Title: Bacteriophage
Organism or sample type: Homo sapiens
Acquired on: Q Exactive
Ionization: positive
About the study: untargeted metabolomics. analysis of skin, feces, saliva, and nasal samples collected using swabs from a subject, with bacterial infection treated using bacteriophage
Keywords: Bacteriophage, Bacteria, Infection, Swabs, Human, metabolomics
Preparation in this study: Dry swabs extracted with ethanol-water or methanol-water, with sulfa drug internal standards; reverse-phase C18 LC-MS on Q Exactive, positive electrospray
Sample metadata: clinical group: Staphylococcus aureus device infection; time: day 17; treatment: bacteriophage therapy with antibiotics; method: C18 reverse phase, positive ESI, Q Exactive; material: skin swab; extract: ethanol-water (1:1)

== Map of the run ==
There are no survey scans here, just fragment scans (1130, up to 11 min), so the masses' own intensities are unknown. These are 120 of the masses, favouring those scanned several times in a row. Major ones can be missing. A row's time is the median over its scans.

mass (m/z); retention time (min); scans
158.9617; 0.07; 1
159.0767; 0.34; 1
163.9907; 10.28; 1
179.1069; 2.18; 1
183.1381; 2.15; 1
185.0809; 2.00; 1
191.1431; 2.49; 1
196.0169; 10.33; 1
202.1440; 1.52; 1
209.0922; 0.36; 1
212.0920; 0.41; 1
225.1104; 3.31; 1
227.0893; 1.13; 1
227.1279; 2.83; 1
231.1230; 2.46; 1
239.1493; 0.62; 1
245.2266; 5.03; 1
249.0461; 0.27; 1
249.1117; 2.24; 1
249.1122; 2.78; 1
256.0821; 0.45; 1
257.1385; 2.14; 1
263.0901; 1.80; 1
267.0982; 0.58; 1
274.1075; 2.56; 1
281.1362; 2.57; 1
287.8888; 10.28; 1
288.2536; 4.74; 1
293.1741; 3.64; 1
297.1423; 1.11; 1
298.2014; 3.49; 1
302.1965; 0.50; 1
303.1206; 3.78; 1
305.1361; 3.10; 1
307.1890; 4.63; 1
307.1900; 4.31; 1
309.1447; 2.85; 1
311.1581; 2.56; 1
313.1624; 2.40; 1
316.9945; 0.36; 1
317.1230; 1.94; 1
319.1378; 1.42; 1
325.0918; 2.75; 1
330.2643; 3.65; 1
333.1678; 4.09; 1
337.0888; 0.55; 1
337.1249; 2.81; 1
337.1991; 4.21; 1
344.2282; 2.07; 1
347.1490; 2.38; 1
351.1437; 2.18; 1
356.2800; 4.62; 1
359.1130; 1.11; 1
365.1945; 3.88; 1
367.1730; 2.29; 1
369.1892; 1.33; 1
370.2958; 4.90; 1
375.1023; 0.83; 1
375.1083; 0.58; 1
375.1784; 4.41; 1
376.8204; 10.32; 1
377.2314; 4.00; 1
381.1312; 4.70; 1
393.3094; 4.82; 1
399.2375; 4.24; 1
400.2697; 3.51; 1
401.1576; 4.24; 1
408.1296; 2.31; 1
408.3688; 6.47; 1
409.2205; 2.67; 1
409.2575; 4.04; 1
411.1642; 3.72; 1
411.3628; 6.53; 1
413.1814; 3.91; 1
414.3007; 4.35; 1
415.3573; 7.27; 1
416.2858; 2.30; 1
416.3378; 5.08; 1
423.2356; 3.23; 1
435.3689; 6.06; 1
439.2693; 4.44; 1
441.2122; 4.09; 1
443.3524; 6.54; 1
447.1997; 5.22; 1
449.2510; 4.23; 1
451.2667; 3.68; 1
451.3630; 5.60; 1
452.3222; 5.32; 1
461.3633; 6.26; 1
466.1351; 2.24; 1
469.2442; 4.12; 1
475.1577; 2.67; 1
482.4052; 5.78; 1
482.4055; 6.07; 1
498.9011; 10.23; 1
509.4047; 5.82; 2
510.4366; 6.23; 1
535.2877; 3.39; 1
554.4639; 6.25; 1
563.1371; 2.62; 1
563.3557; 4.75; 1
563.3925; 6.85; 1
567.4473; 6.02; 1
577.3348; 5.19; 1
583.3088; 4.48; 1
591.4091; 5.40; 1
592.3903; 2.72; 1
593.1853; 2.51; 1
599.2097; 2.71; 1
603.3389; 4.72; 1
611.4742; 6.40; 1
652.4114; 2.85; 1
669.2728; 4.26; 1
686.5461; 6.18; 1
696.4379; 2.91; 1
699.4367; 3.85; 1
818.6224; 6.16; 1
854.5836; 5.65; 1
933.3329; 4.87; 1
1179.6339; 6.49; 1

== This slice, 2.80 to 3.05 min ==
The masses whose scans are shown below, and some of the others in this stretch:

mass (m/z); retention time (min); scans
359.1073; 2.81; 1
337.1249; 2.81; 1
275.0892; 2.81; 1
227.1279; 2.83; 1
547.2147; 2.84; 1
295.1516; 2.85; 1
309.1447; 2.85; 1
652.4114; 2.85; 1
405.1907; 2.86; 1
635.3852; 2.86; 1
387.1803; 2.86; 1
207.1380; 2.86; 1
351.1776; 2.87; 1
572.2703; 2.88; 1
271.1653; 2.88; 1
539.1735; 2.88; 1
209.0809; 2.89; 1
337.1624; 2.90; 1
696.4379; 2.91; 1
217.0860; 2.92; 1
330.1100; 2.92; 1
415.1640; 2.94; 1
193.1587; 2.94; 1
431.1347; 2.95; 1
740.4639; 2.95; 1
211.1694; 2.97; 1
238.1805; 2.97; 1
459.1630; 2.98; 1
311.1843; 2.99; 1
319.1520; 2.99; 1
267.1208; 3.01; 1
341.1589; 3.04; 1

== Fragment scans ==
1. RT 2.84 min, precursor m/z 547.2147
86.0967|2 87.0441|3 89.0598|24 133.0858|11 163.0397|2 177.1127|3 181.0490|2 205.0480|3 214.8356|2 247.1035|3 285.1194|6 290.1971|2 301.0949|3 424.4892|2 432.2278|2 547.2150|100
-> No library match. Formula: undetermined. By mass alone: 133.0858 C6H13O3+, 89.0598 C4H9O2+, 87.0441 C4H7O2+, 86.0967 C5H12N+.

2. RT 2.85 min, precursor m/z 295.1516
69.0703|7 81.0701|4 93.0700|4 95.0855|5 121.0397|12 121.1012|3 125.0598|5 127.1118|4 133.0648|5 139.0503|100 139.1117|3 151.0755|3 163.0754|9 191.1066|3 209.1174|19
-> Tentative composition C14H24NaO5+. This scan alone may not settle the call.

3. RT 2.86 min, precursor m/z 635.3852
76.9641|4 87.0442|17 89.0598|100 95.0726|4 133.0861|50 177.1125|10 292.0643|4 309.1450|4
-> Likely HO-PEG14-OH, OCCOCCOCCOCCOCCOCCOCCOCCOCCOCCOCCOCCOCCOCCO (C28H58O15, [M+H]+). (p = 0.82). Likely class: Organooxygen compounds.
Annotated peaks:
  177.1125 C8H17O4+
  133.0861 C6H13O3+
  89.0598 C4H9O2+
  87.0442 C4H7O2+
Ranked candidates for C28H58O15 [M+H]+:
  HO-PEG14-OH, OCCOCCOCCOCCOCCOCCOCCOCCOCCOCCOCCOCCOCCOCCO: 0.82
  something else: 0.18

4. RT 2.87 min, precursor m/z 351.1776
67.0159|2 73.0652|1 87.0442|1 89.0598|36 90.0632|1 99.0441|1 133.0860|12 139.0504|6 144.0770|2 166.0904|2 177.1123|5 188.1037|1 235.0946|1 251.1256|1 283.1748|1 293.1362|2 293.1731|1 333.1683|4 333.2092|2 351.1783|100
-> Tentative composition C17H28NaO6+. This scan alone may not settle the call. (p = 0.58).
Annotated peaks:
  351.1783 precursor
  333.1683 C17H26NaO5+
  293.1362 C14H22NaO5+
  177.1123 C8H17O4+
  133.0860 C6H13O3+
  89.0598 C4H9O2+
  67.0159 C2H4NaO+

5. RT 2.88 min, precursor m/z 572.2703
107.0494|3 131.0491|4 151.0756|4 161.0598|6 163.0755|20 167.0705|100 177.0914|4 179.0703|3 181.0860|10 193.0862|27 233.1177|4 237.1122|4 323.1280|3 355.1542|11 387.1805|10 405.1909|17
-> Tentatively Ssioriside, COc1cc(CC(CO)C(COC2OCC(O)C(O)C2O)Cc2cc(OC)c(O)c(OC)c2)cc(OC)c1O or a related isomer (C27H38O12, [M+NH4]+). (p = 0.69). Likely class: Lignan glycosides.
Annotated peaks:
  405.1909 C22H29O7+
  237.1122 C13H17O4+
  233.1177 C14H17O3+
  193.0862 C11H13O3+
  181.0860 C10H13O3+
  177.0914 C11H13O2+
  167.0705 C9H11O3+
  163.0755 C10H11O2+
  161.0598 C10H9O2+
  151.0756 C9H11O2+

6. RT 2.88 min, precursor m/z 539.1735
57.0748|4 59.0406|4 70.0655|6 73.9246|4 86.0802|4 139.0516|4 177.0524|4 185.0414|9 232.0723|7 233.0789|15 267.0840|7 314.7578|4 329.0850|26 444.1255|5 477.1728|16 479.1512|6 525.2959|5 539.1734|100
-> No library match. Formula: undetermined. Losses from the precursor: C2H4O2 to 479.1512. By mass alone: 70.0655 C4H8N+.

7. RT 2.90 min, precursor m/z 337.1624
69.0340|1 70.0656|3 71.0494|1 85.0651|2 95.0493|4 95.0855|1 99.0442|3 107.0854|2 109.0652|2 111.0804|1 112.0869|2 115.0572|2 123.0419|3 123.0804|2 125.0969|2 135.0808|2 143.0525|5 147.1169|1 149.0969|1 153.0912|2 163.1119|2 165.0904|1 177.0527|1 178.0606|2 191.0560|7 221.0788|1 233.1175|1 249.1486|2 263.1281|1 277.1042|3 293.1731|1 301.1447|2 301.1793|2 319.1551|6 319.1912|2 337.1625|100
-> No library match. Formula: undetermined. Losses from the precursor: CO2 to 293.1731. By mass alone: 163.1119 C11H15O+, 149.0969 C10H13O+, 147.1169 C11H15+, 135.0808 C9H11O+, 125.0969 C8H13O+, 123.0804 C8H11O+, 112.0869 C5H10N3+, 111.0804 C7H11O+, 109.0652 C7H9O+, 107.0854 C8H11+, 99.0442 C5H7O2+, 95.0855 C7H11+, 95.0493 C6H7O+, 85.0651 C5H9O+, 71.0494 C4H7O+, 70.0656 C4H8N+, 69.0340 C4H5O+.

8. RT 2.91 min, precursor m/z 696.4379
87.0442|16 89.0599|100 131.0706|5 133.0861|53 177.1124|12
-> Likely HO-PEG15-OH, OCCOCCOCCOCCOCCOCCOCCOCCOCCOCCOCCOCCOCCOCCOCCO (C30H62O16, [M+NH4]+). (p = 0.89). Likely class: Organooxygen compounds.
Annotated peaks:
  177.1124 C8H17O4+
  133.0861 C6H13O3+
  131.0706 C6H11O3+
  89.0599 C4H9O2+
  87.0442 C4H7O2+
Ranked candidates for C30H62O16 [M+NH4]+:
  HO-PEG15-OH, OCCOCCOCCOCCOCCOCCOCCOCCOCCOCCOCCOCCOCCOCCOCCO: 0.89
  something else: 0.11

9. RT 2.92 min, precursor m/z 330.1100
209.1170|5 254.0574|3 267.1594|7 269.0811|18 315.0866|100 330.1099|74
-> Likely metal adduct ion. (p = 0.59)

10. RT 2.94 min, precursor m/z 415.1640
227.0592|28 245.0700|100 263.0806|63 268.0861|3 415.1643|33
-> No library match. Formula: undetermined.

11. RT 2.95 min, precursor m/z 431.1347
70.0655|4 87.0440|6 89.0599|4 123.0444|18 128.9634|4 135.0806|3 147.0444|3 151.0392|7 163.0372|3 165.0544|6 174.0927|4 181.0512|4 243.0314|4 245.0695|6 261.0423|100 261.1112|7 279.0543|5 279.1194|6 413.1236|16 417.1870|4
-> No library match. Formula: undetermined. Losses from the precursor: H2O to 413.1236. By mass alone: 123.0444 C7H7O2+, 87.0440 C4H7O2+.

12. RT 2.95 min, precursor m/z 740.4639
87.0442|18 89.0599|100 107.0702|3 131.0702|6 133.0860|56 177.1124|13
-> Likely HO-PEG16-OH, OCCOCCOCCOCCOCCOCCOCCOCCOCCOCCOCCOCCOCCOCCOCCOCCO (C32H66O17, [M+NH4]+). (p = 0.84). Likely class: Organooxygen compounds.
Annotated peaks:
  177.1124 C8H17O4+
  133.0860 C6H13O3+
  131.0702 C6H11O3+
  89.0599 C4H9O2+
  87.0442 C4H7O2+
Ranked candidates for C32H66O17 [M+NH4]+:
  HO-PEG16-OH, OCCOCCOCCOCCOCCOCCOCCOCCOCCOCCOCCOCCOCCOCCOCCOCCO: 0.84
  something else: 0.16

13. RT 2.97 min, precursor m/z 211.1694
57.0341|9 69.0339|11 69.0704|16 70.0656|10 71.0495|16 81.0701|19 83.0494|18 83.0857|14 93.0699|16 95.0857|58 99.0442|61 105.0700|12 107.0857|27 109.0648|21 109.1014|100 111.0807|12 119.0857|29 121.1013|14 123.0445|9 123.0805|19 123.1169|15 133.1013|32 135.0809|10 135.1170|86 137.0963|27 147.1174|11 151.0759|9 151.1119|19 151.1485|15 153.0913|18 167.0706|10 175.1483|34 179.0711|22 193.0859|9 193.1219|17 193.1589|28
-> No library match. Formula: undetermined. Losses from the precursor: H2O to 193.1589, 2 H2O to 175.1483, C2H4O2 to 151.1485. By mass alone: 151.1485 C11H19+, 151.1119 C10H15O+, 137.0963 C9H13O+, 135.1170 C10H15+, 123.1169 C9H15+, 123.0805 C8H11O+, 121.1013 C9H13+, 111.0807 C7H11O+, 109.1014 C8H13+, 109.0648 C7H9O+, 107.0857 C8H11+, 99.0442 C5H7O2+, 95.0857 C7H11+, 93.0699 C7H9+, 83.0857 C6H11+, 83.0494 C5H7O+, 81.0701 C6H9+, 71.0495 C4H7O+, 69.0704 C5H9+, 69.0339 C4H5O+, 57.0341 C3H5O+.

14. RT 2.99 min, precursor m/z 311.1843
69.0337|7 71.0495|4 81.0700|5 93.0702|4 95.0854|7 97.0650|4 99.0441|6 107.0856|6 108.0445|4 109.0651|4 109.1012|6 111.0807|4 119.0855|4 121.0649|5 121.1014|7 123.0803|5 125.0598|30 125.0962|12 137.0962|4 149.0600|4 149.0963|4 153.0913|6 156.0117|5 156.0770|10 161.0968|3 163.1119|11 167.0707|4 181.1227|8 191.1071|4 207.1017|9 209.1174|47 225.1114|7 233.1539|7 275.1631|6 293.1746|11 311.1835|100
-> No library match. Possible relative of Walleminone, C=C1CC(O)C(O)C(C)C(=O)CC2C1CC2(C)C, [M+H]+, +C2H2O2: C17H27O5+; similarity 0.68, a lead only. Formula: undetermined. Losses from the precursor: H2O to 293.1746, 2 H2O to 275.1631. By mass alone: 167.0707 C9H11O3+, 163.1119 C11H15O+, 156.0770 C6H10N3O2+, 153.0913 C9H13O2+, 149.0963 C10H13O+, 137.0962 C9H13O+, 125.0962 C8H13O+, 125.0598 C7H9O2+, 123.0803 C8H11O+, 121.1014 C9H13+, 121.0649 C8H9O+, 119.0855 C9H11+, 111.0807 C7H11O+, 109.1012 C8H13+, 109.0651 C7H9O+, 108.0445 C6H6NO+, 107.0856 C8H11+, 99.0441 C5H7O2+, 97.0650 C6H9O+, 95.0854 C7H11+, 93.0702 C7H9+, 81.0700 C6H9+, 71.0495 C4H7O+, 69.0337 C4H5O+.

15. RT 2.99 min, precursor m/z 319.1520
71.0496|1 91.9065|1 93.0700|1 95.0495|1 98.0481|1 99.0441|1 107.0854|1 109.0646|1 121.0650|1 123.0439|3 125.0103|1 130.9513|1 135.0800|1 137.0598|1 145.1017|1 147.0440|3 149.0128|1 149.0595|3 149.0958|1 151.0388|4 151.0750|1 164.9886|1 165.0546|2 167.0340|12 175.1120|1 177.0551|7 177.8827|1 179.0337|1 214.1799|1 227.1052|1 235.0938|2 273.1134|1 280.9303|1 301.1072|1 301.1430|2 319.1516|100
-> Ion C16H24NaO5+, likely [M+Na]+ of C16H24O5; structure open. (p = 0.81).
Annotated peaks:
  319.1516 precursor
  235.0938 C11H16NaO4+
  227.1052 C13H16NaO2+
  179.0337 C9H7O4+
  177.0551 C10H9O3+
  175.1120 C12H15O+
  167.0340 C8H7O4+
  165.0546 C9H9O3+
  151.0750 C9H11O2+
  151.0388 C8H7O3+
  149.0958 C10H13O+
  149.0595 C9H9O2+
  147.0440 C9H7O2+
  145.1017 C11H13+
  137.0598 C8H9O2+
  135.0800 C9H11O+
  123.0439 C7H7O2+
  121.0650 C8H9O+
  109.0646 C7H9O+
  107.0854 C8H11+
  99.0441 C5H7O2+
  95.0495 C6H7O+
  93.0700 C7H9+
  71.0496 C4H7O+

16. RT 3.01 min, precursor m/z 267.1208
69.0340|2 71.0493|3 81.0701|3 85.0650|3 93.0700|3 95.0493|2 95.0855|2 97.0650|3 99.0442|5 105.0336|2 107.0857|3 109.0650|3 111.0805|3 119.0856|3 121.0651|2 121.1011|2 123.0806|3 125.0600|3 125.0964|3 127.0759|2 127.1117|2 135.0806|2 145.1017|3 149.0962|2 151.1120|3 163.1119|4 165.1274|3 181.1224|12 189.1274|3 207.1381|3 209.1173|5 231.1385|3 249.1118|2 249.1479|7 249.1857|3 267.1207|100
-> Ion C12H20NaO5+, likely [M+Na]+ of C12H20O5; structure open. (p = 0.82).
Annotated peaks:
  267.1207 precursor
  209.1173 C12H17O3+
  181.1224 C11H17O2+
  165.1274 C11H17O+
  163.1119 C11H15O+
  151.1120 C10H15O+
  149.0962 C10H13O+
  145.1017 C11H13+
  135.0806 C9H11O+
  127.1117 C8H15O+
  127.0759 C7H11O2+
  125.0964 C8H13O+
  125.0600 C7H9O2+
  123.0806 C8H11O+
  121.1011 C9H13+
  121.0651 C8H9O+
  119.0856 C9H11+
  111.0805 C7H11O+
  109.0650 C7H9O+
  107.0857 C8H11+
  105.0336 C7H5O+
  99.0442 C5H7O2+
  97.0650 C6H9O+
  95.0855 C7H11+
  95.0493 C6H7O+
  93.0700 C7H9+
  85.0650 C5H9O+
  81.0701 C6H9+
  71.0493 C4H7O+
  69.0340 C4H5O+

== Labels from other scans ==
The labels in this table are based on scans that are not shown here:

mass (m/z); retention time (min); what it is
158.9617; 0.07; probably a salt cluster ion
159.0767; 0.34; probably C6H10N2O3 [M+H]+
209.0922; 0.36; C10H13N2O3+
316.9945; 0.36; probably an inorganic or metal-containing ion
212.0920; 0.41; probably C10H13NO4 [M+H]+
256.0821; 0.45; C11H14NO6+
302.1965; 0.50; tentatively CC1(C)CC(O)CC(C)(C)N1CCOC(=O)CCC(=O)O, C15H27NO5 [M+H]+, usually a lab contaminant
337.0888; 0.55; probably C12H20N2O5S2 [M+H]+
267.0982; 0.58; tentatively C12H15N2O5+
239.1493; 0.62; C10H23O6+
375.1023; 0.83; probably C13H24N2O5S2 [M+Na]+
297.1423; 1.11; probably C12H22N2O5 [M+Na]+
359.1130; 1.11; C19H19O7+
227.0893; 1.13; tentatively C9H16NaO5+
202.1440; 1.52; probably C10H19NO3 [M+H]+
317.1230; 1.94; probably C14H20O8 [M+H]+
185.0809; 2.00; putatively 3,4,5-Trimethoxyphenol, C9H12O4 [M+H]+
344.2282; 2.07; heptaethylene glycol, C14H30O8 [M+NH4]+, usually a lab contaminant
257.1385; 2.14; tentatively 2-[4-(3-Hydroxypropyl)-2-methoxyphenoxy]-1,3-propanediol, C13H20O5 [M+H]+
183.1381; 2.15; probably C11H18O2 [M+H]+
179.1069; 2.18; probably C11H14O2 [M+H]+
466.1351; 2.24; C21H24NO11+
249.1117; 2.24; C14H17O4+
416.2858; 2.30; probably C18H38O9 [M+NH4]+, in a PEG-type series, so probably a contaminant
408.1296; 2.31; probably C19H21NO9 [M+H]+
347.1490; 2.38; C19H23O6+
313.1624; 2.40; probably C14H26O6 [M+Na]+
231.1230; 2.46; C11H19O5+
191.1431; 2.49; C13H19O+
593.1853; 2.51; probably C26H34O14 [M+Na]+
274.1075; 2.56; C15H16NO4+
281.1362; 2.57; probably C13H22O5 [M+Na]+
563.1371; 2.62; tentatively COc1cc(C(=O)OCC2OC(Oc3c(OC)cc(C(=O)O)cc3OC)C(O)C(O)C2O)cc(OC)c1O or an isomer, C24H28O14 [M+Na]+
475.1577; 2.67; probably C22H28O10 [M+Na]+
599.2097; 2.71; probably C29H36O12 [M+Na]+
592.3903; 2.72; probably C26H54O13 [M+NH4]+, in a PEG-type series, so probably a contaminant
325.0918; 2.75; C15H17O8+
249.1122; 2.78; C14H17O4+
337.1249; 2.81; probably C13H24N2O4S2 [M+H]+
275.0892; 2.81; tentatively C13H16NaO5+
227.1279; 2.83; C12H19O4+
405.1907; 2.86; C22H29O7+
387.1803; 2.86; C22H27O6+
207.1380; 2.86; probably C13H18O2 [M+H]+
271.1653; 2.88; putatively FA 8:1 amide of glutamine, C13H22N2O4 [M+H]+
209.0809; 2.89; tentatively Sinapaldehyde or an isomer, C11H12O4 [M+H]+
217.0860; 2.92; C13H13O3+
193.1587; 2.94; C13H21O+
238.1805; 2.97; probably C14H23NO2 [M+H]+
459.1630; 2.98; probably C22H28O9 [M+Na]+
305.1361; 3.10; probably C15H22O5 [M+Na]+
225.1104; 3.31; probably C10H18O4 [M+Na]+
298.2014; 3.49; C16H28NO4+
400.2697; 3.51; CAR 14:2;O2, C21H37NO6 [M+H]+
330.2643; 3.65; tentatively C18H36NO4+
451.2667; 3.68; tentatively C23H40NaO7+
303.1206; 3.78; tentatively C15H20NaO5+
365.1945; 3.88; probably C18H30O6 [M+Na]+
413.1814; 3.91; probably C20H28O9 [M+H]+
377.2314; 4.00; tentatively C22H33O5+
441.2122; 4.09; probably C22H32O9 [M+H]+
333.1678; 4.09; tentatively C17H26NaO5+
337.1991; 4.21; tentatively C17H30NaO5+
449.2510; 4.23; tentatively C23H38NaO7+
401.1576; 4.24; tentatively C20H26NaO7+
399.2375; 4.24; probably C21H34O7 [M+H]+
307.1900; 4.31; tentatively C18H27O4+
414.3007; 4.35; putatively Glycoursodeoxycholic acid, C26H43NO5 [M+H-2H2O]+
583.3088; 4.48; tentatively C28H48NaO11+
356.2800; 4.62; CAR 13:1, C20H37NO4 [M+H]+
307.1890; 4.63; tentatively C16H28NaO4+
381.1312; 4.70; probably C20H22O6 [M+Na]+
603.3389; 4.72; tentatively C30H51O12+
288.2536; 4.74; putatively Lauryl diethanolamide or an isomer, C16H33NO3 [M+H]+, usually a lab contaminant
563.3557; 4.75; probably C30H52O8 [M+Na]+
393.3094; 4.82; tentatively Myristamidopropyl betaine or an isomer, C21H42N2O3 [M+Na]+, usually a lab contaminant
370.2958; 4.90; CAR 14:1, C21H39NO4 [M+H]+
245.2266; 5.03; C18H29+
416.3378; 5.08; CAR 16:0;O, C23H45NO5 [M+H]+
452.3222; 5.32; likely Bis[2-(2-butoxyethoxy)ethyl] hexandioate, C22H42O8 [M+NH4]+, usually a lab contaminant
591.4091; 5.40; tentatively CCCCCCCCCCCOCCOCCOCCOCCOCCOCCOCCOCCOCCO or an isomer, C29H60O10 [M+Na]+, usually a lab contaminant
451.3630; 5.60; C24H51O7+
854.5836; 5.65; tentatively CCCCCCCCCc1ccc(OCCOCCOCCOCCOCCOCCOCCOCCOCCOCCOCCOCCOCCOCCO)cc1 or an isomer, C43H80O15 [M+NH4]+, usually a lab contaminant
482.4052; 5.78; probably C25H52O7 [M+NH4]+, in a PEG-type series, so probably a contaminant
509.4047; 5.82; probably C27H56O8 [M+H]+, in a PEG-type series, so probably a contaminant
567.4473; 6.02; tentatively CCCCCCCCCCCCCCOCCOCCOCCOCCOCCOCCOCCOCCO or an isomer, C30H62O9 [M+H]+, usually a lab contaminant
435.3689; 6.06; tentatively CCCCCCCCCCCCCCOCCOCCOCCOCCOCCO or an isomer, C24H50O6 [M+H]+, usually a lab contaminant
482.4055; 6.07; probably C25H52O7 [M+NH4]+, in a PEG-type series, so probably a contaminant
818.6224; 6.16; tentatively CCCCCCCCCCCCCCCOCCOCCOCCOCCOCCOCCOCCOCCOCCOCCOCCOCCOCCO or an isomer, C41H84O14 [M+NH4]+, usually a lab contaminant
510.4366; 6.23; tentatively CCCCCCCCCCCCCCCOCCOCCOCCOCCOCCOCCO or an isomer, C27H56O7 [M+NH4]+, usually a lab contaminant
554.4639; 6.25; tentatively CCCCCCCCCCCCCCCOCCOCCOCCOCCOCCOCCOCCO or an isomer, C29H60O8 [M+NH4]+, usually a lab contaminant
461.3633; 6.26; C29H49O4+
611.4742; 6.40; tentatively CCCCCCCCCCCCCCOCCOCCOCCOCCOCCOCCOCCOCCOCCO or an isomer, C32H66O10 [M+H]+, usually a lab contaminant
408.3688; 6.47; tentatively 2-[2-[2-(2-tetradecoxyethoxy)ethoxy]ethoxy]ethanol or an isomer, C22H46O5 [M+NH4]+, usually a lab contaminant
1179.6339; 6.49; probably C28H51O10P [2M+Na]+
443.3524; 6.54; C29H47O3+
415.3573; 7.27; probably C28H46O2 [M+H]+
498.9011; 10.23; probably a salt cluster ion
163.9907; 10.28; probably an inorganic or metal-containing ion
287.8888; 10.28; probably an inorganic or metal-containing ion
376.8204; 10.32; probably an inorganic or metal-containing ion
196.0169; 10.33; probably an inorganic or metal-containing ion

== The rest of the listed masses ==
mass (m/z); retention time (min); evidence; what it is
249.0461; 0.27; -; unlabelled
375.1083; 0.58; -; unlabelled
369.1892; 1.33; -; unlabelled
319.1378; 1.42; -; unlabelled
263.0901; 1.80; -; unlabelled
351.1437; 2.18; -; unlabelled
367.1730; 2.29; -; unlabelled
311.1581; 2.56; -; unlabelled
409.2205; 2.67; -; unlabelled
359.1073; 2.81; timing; probably [M+Na]+ of the molecule that gives 337.1249 (C13H24N2O4S2)
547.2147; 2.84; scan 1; unlabelled
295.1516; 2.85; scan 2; tentatively C14H24NaO5+
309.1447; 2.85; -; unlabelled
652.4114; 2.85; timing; probably [M+NH4]+ of the molecule that gives 635.3852 (likely HO-PEG14-OH), usually a lab contaminant
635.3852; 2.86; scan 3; likely HO-PEG14-OH, C28H58O15 [M+H]+, usually a lab contaminant
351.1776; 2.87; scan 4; tentatively C17H28NaO6+
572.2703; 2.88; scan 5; tentatively Ssioriside or an isomer, C27H38O12 [M+NH4]+
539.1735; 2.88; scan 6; unlabelled
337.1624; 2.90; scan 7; unlabelled
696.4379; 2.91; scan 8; likely HO-PEG15-OH, C30H62O16 [M+NH4]+, usually a lab contaminant
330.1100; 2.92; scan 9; probably a metal adduct ion
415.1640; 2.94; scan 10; unlabelled
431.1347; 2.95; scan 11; unlabelled
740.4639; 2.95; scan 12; likely HO-PEG16-OH, C32H66O17 [M+NH4]+, usually a lab contaminant
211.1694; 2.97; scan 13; unlabelled
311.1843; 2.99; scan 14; unlabelled
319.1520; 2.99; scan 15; probably C16H24O5 [M+Na]+
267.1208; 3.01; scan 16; probably C12H20O5 [M+Na]+
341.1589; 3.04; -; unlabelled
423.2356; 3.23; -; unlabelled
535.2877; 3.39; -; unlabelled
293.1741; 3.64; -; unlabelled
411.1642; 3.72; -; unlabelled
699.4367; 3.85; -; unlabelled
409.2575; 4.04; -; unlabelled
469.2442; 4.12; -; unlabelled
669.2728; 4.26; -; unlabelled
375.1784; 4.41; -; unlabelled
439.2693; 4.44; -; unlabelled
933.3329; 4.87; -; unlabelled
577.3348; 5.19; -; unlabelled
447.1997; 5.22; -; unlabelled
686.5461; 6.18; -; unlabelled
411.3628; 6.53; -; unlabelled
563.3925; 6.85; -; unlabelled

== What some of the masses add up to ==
- At 2.81 min, 2 masses probably come from one molecule, C13H24N2O4S2: 337.1249 [M+H]+ and 359.1073 [M+Na]+.
- At 2.86 min, 2 masses probably come from one molecule, likely HO-PEG14-OH (C28H58O15), usually a lab contaminant: 635.3852 [M+H]+ and 652.4114 [M+NH4]+.